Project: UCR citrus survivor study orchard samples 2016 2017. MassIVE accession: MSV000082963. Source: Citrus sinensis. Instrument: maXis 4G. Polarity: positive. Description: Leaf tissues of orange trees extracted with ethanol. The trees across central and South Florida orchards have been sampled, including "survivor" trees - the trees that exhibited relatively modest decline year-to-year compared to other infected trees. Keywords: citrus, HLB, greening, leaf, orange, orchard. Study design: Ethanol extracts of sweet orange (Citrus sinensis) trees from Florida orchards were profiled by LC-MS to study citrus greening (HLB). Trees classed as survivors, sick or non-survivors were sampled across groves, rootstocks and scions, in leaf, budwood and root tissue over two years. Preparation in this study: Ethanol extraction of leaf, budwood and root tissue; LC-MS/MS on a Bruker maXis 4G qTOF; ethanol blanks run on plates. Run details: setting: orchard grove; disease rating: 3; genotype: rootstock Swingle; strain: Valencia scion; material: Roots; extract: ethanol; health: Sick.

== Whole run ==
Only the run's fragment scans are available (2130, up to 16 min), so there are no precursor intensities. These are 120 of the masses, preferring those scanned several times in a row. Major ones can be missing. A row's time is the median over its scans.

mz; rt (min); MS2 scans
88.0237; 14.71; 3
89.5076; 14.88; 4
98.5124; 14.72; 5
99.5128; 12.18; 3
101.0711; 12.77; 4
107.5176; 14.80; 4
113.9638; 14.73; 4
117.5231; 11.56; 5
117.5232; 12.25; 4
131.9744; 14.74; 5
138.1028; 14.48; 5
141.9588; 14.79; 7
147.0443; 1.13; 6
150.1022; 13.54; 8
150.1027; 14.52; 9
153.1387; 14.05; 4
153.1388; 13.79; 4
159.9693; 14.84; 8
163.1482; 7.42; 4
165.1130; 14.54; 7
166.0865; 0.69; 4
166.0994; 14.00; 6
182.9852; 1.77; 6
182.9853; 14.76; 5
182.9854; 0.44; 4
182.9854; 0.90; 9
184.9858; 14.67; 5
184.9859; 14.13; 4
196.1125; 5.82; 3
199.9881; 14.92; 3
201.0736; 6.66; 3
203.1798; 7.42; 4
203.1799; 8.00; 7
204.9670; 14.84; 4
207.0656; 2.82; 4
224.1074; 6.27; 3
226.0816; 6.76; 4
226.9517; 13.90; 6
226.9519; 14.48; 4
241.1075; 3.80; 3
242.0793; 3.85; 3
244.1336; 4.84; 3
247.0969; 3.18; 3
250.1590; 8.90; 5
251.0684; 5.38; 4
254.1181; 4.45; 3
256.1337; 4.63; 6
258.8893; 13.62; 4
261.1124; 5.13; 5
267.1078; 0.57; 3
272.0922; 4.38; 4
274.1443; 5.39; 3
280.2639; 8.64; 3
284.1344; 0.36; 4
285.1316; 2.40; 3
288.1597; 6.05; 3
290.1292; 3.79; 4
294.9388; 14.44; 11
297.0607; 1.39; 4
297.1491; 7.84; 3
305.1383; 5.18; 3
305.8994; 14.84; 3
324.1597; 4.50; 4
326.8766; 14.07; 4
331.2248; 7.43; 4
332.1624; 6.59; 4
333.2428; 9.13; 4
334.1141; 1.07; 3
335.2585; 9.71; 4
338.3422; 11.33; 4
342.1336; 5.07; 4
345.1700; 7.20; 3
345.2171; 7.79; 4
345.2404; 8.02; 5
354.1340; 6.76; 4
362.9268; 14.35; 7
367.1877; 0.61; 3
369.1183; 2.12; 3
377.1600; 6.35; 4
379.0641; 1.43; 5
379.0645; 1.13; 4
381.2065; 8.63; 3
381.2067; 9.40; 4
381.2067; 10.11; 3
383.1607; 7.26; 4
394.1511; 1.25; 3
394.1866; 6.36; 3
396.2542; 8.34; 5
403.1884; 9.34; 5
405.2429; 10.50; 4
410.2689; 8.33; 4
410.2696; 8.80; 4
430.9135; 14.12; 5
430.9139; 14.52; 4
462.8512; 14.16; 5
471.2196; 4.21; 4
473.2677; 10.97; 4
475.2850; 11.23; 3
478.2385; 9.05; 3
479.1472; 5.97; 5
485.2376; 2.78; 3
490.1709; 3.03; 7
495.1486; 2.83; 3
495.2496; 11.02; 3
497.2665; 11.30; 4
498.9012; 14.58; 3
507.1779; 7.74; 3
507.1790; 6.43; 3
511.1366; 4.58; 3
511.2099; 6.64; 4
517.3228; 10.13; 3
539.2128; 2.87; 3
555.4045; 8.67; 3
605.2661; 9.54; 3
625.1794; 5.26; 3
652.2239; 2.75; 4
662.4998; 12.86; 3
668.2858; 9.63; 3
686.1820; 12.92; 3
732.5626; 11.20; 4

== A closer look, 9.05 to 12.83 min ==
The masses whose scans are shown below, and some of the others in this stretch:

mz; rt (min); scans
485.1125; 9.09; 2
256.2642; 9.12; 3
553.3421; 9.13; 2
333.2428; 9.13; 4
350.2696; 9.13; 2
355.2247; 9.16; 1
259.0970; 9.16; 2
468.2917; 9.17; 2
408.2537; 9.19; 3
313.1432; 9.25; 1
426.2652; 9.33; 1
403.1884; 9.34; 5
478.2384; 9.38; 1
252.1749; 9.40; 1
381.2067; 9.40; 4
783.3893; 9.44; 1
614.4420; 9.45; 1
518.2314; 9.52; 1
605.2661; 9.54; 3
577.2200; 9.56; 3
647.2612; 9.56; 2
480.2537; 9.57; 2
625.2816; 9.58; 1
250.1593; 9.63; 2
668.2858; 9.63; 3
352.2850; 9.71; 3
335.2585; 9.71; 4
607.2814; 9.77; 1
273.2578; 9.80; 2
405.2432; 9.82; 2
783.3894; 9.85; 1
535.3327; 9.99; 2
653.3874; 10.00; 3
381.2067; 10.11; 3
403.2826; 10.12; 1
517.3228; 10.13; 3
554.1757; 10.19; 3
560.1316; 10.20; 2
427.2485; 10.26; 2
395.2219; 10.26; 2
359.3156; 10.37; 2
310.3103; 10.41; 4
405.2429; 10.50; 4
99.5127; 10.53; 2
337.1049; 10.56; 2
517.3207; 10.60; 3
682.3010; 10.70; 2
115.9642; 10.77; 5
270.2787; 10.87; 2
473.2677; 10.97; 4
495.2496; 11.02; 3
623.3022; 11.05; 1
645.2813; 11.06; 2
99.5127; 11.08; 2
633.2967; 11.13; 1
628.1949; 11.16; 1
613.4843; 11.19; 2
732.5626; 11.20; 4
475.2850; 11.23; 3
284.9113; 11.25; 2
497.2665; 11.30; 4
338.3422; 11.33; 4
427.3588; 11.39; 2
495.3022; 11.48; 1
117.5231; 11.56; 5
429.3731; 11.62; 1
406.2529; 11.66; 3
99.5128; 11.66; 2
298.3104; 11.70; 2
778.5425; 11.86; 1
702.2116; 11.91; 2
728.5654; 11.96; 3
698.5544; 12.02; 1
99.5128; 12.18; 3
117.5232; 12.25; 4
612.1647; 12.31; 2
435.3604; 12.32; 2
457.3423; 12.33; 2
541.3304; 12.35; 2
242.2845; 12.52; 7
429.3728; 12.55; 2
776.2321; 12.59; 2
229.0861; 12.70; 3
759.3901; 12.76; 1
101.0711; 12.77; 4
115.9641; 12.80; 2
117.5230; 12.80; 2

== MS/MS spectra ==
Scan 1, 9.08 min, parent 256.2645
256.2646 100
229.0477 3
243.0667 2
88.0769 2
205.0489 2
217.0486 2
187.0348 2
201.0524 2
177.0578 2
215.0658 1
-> Best ion formula, uncertain: C16H34NO+. A better scan would help confirm this.

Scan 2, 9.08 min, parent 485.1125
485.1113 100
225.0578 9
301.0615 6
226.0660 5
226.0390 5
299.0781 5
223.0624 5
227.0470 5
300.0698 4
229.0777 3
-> Reads as siloxane background ion. (p = 0.52)

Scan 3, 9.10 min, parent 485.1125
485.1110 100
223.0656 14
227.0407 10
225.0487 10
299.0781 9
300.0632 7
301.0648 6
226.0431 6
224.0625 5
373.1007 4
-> Reads as siloxane background ion. (p = 0.65)

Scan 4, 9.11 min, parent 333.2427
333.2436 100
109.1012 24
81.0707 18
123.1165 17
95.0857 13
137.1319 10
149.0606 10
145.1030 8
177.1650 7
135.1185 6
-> Best ion formula, uncertain: C21H33O3+. (p = 0.84).
Peaks:
- 81.0707: C6H9+
- 95.0857: C7H11+
- 109.1012: C8H13+
- 123.1165: C9H15+
- 137.1319: C10H17+
- 149.0606: C9H9O2+
- 177.1650: C13H21+
- 333.2436: precursor
Ranked candidates for C21H32O3 [M+H]+:
- Methoxycoronarin D, C=C1CCC2C(C)(C)CCCC2(C)C1CC=C1CC(OC)OC1=O: 37%
- C=C(CCC1=C(C)C(=O)CC2C(C)(C)CCCC12C)CC(=O)OC: 4%
- other: 59%

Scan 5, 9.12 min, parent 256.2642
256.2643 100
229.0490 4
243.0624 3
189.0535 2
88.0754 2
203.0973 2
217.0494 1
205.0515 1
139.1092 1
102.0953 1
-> Best ion formula, uncertain: C16H34NO+. A better scan would help confirm this.

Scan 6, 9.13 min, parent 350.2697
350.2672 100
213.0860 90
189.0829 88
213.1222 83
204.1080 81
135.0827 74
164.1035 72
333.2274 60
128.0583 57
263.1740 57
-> Best ion formula, uncertain: C21H36NO3+. Some main peaks are unassigned, so the spectrum may be mixed.

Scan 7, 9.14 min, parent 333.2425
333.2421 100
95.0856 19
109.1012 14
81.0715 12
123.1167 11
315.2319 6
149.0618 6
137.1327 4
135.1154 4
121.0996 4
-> Composition C21H33O3+; not identified further. (p = 1.00).
Peaks:
- 81.0715: C6H9+
- 95.0856: C7H11+
- 109.1012: C8H13+
- 123.1167: C9H15+
- 137.1327: C10H17+
- 315.2319: C21H31O2+ (H2O lost)

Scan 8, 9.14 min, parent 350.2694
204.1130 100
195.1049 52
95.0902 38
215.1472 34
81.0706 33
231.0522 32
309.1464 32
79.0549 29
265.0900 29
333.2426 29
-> Best ion formula, uncertain: C21H36NO3+. Some main peaks are unassigned, so the spectrum may be mixed.

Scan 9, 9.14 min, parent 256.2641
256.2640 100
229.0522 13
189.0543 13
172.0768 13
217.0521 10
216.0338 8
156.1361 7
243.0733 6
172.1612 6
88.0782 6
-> Best ion formula, uncertain: C16H34NO+. A better scan would help confirm this.

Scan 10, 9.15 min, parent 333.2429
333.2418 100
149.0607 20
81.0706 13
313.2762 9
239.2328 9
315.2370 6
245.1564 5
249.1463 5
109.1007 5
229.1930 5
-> Composition C21H33O3+; not identified further.

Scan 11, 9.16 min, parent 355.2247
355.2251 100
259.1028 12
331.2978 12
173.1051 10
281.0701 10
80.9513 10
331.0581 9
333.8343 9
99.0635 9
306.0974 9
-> Best ion formula, uncertain: C21H32NaO3+. Another ion of the same compound would help confirm this.

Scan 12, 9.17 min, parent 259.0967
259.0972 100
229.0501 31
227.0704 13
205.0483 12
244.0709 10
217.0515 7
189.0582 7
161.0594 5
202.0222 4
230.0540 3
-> Likely formula C15H14O4 ([M+H]+, ion C15H15O4+). (p = 0.88).
Peaks:
- 161.0594: C10H9O2+ (C5H6O2 lost)
- 205.0483: C11H9O4+ (C4H6 lost)
- 217.0515: C12H9O4+ (C3H6 lost)
- 227.0704: C14H11O3+ (CH4O lost)
- 229.0501: C13H9O4+ (C2H6 lost)
- 259.0972: precursor
Ranked candidates for C15H14O4 [M+H]+:
- Xanthoxyletin, COc1c2c(cc3oc(=O)ccc13)OC(C)(C)C=C2: 24%
- 5-Methoxyseselin, COc1cc2c(c3oc(=O)ccc13)C=CC(C)(C)O2: 7%
- other: 69%

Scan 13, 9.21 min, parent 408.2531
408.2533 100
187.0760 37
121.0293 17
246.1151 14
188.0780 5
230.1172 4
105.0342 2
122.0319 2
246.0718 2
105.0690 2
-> Best ion formula, uncertain: C26H34NO3+. A better scan would help confirm this. (p = 0.80).
Peaks:
- 105.0342: C7H5O+
- 105.0690: C8H9+
- 121.0293: C7H5O2+
- 187.0760: C12H11O2+
- 230.1172: C14H16NO2+
- 246.1151: C14H16NO3+
- 408.2533: precursor

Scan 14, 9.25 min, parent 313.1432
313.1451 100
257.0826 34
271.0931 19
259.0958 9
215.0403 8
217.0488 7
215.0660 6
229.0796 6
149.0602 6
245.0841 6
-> Likely formula C19H20O4 ([M+H]+, ion C19H21O4+). (p = 0.83).
Peaks:
- 149.0602: C9H9O2+
- 217.0488: C12H9O4+ (C7H12 lost)
- 257.0826: C15H13O4+ (C4H8 lost)
- 259.0958: C15H15O4+ (C4H6 lost)
- 313.1451: precursor

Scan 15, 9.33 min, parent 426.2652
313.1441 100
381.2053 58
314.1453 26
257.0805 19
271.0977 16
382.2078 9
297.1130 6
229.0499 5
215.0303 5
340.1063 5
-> Best ion formula, uncertain: C26H36NO4+. A better scan would help confirm this. (p = 0.70).
Peaks:
- 229.0499: C13H9O4+
- 257.0805: C15H13O4+
- 271.0977: C16H15O4+
- 297.1130: C18H17O4+
- 313.1441: C19H21O4+
- 381.2053: C24H29O4+ (C2H7N lost)

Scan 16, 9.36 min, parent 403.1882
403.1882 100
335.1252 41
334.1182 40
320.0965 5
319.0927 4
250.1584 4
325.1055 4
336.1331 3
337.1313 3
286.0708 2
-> Best ion formula, uncertain: C24H28NaO4+. A better scan would help confirm this. (p = 0.70).
Peaks:
- 319.0927: C18H16NaO4+ (C6H12 lost)
- 335.1252: C19H20NaO4+ (C5H8 lost)
- 403.1882: precursor

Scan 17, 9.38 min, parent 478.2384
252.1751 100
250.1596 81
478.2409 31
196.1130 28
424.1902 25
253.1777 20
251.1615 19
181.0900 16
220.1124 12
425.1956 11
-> Ranked ion formulas (unconfirmed): C20H36N3O10+ 0.18. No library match.

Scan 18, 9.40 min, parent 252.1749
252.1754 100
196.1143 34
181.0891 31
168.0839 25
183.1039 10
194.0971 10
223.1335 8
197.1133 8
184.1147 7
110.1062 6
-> Likely formula C18H21N ([M+H]+, ion C18H22N+).

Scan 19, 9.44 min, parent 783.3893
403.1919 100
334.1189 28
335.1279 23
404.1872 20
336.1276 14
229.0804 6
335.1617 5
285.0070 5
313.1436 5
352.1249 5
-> Best ion formula, uncertain: C48H56NaO8+. (p = 0.86).
Peaks:
- 335.1617: C20H24NaO3+

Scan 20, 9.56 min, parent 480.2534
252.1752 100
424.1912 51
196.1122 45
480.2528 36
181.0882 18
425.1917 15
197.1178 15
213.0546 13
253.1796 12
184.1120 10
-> Mass differences fit C4H8 to 424.1912. Ranked ion formulas (unconfirmed): C32H34NO3+ 0.47; C24H38N3O5S+ 0.09. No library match.

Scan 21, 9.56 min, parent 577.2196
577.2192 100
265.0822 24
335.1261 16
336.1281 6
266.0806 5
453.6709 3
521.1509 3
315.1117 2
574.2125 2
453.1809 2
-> Likely formula C34H34O7 ([M+Na]+, ion C34H34NaO7+). (p = 0.91).
Peaks:
- 265.0822: C15H14NaO3+
- 453.1809: C31H26NaO2+
- 577.2192: precursor
Ranked candidates for C34H34O7 [M+Na]+:
- C=CC(C)(C)c1c2c3c(c4ccc(=O)oc14)OC(C)(C=Cc1c(OC)ccc4ccc(=O)oc14)CC3CC(C)(C)O2: 12%
- C=CC(C)(C)c1c2c3c(c4ccc(=O)oc14)OC(C)(C=Cc1cc4ccc(=O)oc4cc1OC)CC3CC(C)(C)O2 (in silico): 7%
- other: 81%

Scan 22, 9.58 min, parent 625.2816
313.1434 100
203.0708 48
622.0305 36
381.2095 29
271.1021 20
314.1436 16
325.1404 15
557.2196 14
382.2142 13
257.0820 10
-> Composition C38H41O8+; not identified further. (p = 1.00).
Peaks:
- 203.0708: C12H11O3+
- 257.0820: C15H13O4+
- 313.1434: C19H21O4+
- 381.2095: C24H29O4+
- 557.2196: C33H33O8+ (C5H8 lost)

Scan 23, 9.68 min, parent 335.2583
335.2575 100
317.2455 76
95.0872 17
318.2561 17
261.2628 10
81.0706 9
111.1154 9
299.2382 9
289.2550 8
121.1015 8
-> Composition C21H35O3+; not identified further. (p = 0.96).
Peaks:
- 81.0706: C6H9+
- 121.1015: C9H13+
- 289.2550: C20H33O+ (CH2O2 lost)
- 299.2382: C21H31O+ (2 H2O lost)
- 317.2455: C21H33O2+ (H2O lost)
- 335.2575: precursor

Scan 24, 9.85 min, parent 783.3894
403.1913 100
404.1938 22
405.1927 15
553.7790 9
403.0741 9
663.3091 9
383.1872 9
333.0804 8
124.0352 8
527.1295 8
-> Best ion formula, uncertain: C48H56NaO8+. A better scan would help confirm this. (p = 0.80).
Peaks:
- 383.1872: C23H27O5+

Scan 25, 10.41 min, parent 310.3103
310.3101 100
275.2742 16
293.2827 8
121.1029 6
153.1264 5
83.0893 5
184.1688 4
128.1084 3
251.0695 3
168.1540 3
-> Best ion formula, uncertain: C20H40NO+.

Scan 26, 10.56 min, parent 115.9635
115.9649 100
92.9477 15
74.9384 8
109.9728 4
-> Reads as inorganic or metal-containing ion. A better scan would help confirm this. (p = 0.76)

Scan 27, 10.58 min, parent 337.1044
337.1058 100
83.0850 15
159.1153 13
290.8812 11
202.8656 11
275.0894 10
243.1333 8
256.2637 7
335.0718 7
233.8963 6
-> Best ion formula, uncertain: C18H18NaO5+.

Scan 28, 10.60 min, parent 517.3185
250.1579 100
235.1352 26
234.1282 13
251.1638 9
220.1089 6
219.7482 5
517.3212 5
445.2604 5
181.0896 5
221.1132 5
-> Likely formula C36H40N2O ([M+H]+, ion C36H41N2O+). (p = 0.73).
Peaks:
- 234.1282: C17H16N+
- 250.1579: C18H20N+
- 517.3212: precursor

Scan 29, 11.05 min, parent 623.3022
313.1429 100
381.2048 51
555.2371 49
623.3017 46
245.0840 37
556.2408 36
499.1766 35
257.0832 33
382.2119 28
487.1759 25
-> Likely formula C39H42O7 ([M+H]+, ion C39H43O7+). (p = 0.79).
Peaks:
- 257.0832: C15H13O4+
- 313.1429: C19H21O4+
- 381.2048: C24H29O4+
- 487.1759: C29H27O7+
- 499.1766: C30H27O7+
- 555.2371: C34H35O7+ (C5H8 lost)
- 623.3017: precursor

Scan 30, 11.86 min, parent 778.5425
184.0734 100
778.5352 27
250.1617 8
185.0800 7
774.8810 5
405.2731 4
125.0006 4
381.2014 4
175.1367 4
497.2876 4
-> Likely formula C44H76NO8P ([M+H]+, ion C44H77NO8P+). (p = 0.90).
Peaks:
- 125.0006: C2H6O4P+
- 184.0734: C5H15NO4P+
- 185.0800: C9H13O4+
- 250.1617: C18H20N+
- 778.5352: precursor

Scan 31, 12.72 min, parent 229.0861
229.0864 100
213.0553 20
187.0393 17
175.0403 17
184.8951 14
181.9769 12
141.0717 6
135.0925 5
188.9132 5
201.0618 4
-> Composition C14H13O3+; not identified further.

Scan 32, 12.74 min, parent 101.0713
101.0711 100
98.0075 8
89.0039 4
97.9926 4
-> Best ion formula, uncertain: C4H9N2O+. A better scan would help confirm this.

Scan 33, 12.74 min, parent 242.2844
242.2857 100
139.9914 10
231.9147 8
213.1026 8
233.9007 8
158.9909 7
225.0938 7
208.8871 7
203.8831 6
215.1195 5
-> Best ion formula, uncertain: C16H36N+.

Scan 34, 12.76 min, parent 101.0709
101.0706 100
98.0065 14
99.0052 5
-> Best ion formula, uncertain: C4H9N2O+.

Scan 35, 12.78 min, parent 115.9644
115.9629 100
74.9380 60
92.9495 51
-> Probably not a sample metabolite as such: nickel adduct ion, NiC2H4NO+. (p = 0.61)

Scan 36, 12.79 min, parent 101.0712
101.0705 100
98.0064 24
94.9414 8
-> Best ion formula, uncertain: C4H9N2O+.

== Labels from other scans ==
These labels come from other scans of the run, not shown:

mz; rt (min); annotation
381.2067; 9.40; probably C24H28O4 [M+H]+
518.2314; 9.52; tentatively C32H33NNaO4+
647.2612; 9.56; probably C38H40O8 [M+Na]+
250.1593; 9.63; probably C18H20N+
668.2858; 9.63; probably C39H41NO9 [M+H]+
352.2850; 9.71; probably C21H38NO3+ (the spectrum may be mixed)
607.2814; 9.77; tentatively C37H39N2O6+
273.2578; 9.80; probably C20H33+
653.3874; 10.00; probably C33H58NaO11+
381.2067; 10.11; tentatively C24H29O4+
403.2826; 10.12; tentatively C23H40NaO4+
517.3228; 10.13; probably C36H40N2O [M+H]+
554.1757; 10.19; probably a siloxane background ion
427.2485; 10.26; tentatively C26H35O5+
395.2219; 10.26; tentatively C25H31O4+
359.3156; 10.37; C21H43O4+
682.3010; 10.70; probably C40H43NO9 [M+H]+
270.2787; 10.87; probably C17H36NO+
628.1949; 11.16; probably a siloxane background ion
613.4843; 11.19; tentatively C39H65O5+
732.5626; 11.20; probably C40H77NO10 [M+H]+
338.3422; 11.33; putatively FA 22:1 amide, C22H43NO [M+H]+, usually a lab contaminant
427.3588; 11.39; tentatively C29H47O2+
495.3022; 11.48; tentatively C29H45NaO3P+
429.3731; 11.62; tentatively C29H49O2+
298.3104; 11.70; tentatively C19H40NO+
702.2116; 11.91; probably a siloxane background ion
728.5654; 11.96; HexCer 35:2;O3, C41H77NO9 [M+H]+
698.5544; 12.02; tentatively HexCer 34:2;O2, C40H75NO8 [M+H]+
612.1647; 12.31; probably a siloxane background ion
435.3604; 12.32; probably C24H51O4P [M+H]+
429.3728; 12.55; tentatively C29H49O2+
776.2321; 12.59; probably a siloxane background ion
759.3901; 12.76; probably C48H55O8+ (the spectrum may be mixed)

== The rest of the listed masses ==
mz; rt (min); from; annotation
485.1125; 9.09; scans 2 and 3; probably a siloxane background ion
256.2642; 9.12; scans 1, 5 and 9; tentatively C16H34NO+
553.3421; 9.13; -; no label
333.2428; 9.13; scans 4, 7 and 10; tentatively C21H33O3+
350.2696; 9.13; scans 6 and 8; tentatively C21H36NO3+ (the spectrum may be mixed)
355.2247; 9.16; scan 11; tentatively C21H32NaO3+
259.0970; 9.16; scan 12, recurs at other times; probably C15H14O4 [M+H]+ (perhaps background, or a peak's tail)
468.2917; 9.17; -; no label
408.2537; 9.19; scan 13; tentatively C26H34NO3+
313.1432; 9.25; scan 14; probably C19H20O4 [M+H]+
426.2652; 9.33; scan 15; tentatively C26H36NO4+
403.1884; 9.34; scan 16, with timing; probably [M+Na]+ of the molecule that gives 381.2067 (C24H28O4)
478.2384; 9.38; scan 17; no label
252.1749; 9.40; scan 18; probably C18H21N [M+H]+
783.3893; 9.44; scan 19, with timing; probably [2M+Na]+ of the molecule that gives 381.2067 (C24H28O4)
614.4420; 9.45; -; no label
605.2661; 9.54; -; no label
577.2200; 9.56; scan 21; probably C34H34O7 [M+Na]+
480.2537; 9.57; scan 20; no label
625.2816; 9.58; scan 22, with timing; probably [M+H]+ of the molecule that gives 647.2612 (C38H40O8)
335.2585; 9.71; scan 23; C21H35O3+
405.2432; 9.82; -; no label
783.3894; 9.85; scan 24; tentatively C48H56NaO8+
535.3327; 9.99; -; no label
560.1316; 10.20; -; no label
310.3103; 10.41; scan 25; tentatively C20H40NO+
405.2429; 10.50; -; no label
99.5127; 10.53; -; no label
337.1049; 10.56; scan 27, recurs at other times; tentatively C18H18NaO5+ (perhaps background, or a peak's tail)
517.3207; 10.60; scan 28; probably C36H40N2O [M+H]+
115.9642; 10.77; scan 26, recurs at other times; probably an inorganic or metal-containing ion (perhaps background, or a peak's tail)
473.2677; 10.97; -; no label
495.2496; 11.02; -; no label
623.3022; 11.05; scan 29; probably C39H42O7 [M+H]+
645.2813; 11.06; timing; probably [M+Na]+ of the molecule that gives 623.3022 (C39H42O7)
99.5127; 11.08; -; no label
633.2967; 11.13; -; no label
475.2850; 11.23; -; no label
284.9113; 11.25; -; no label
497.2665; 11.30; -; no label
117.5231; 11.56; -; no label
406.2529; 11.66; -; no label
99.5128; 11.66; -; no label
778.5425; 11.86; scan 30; probably C44H76NO8P [M+H]+
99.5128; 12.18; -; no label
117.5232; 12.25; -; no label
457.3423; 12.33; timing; probably [M+Na]+ of the molecule that gives 435.3604 (C24H51O4P)
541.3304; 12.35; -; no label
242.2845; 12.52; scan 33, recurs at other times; tentatively C16H36N+ (perhaps background, or a peak's tail)
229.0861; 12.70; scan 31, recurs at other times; probably C14H13O3+ (perhaps background, or a peak's tail)
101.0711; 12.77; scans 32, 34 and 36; tentatively C4H9N2O+
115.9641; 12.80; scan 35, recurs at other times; probably a nickel adduct ion (perhaps background, or a peak's tail)
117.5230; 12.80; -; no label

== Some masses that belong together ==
- At 9.40 min, 3 masses probably come from one molecule, C24H28O4: 381.2067 [M+H]+, 403.1884 [M+Na]+ and 783.3893 [2M+Na]+.
- At 9.56 min, 2 masses probably come from one molecule, C38H40O8: 647.2612 [M+Na]+ and 625.2816 [M+H]+.
- At 11.05 min, 2 masses probably come from one molecule, C39H42O7: 623.3022 [M+H]+ and 645.2813 [M+Na]+.
- At 12.32 min, 2 masses probably come from one molecule, C24H51O4P: 435.3604 [M+H]+ and 457.3423 [M+Na]+.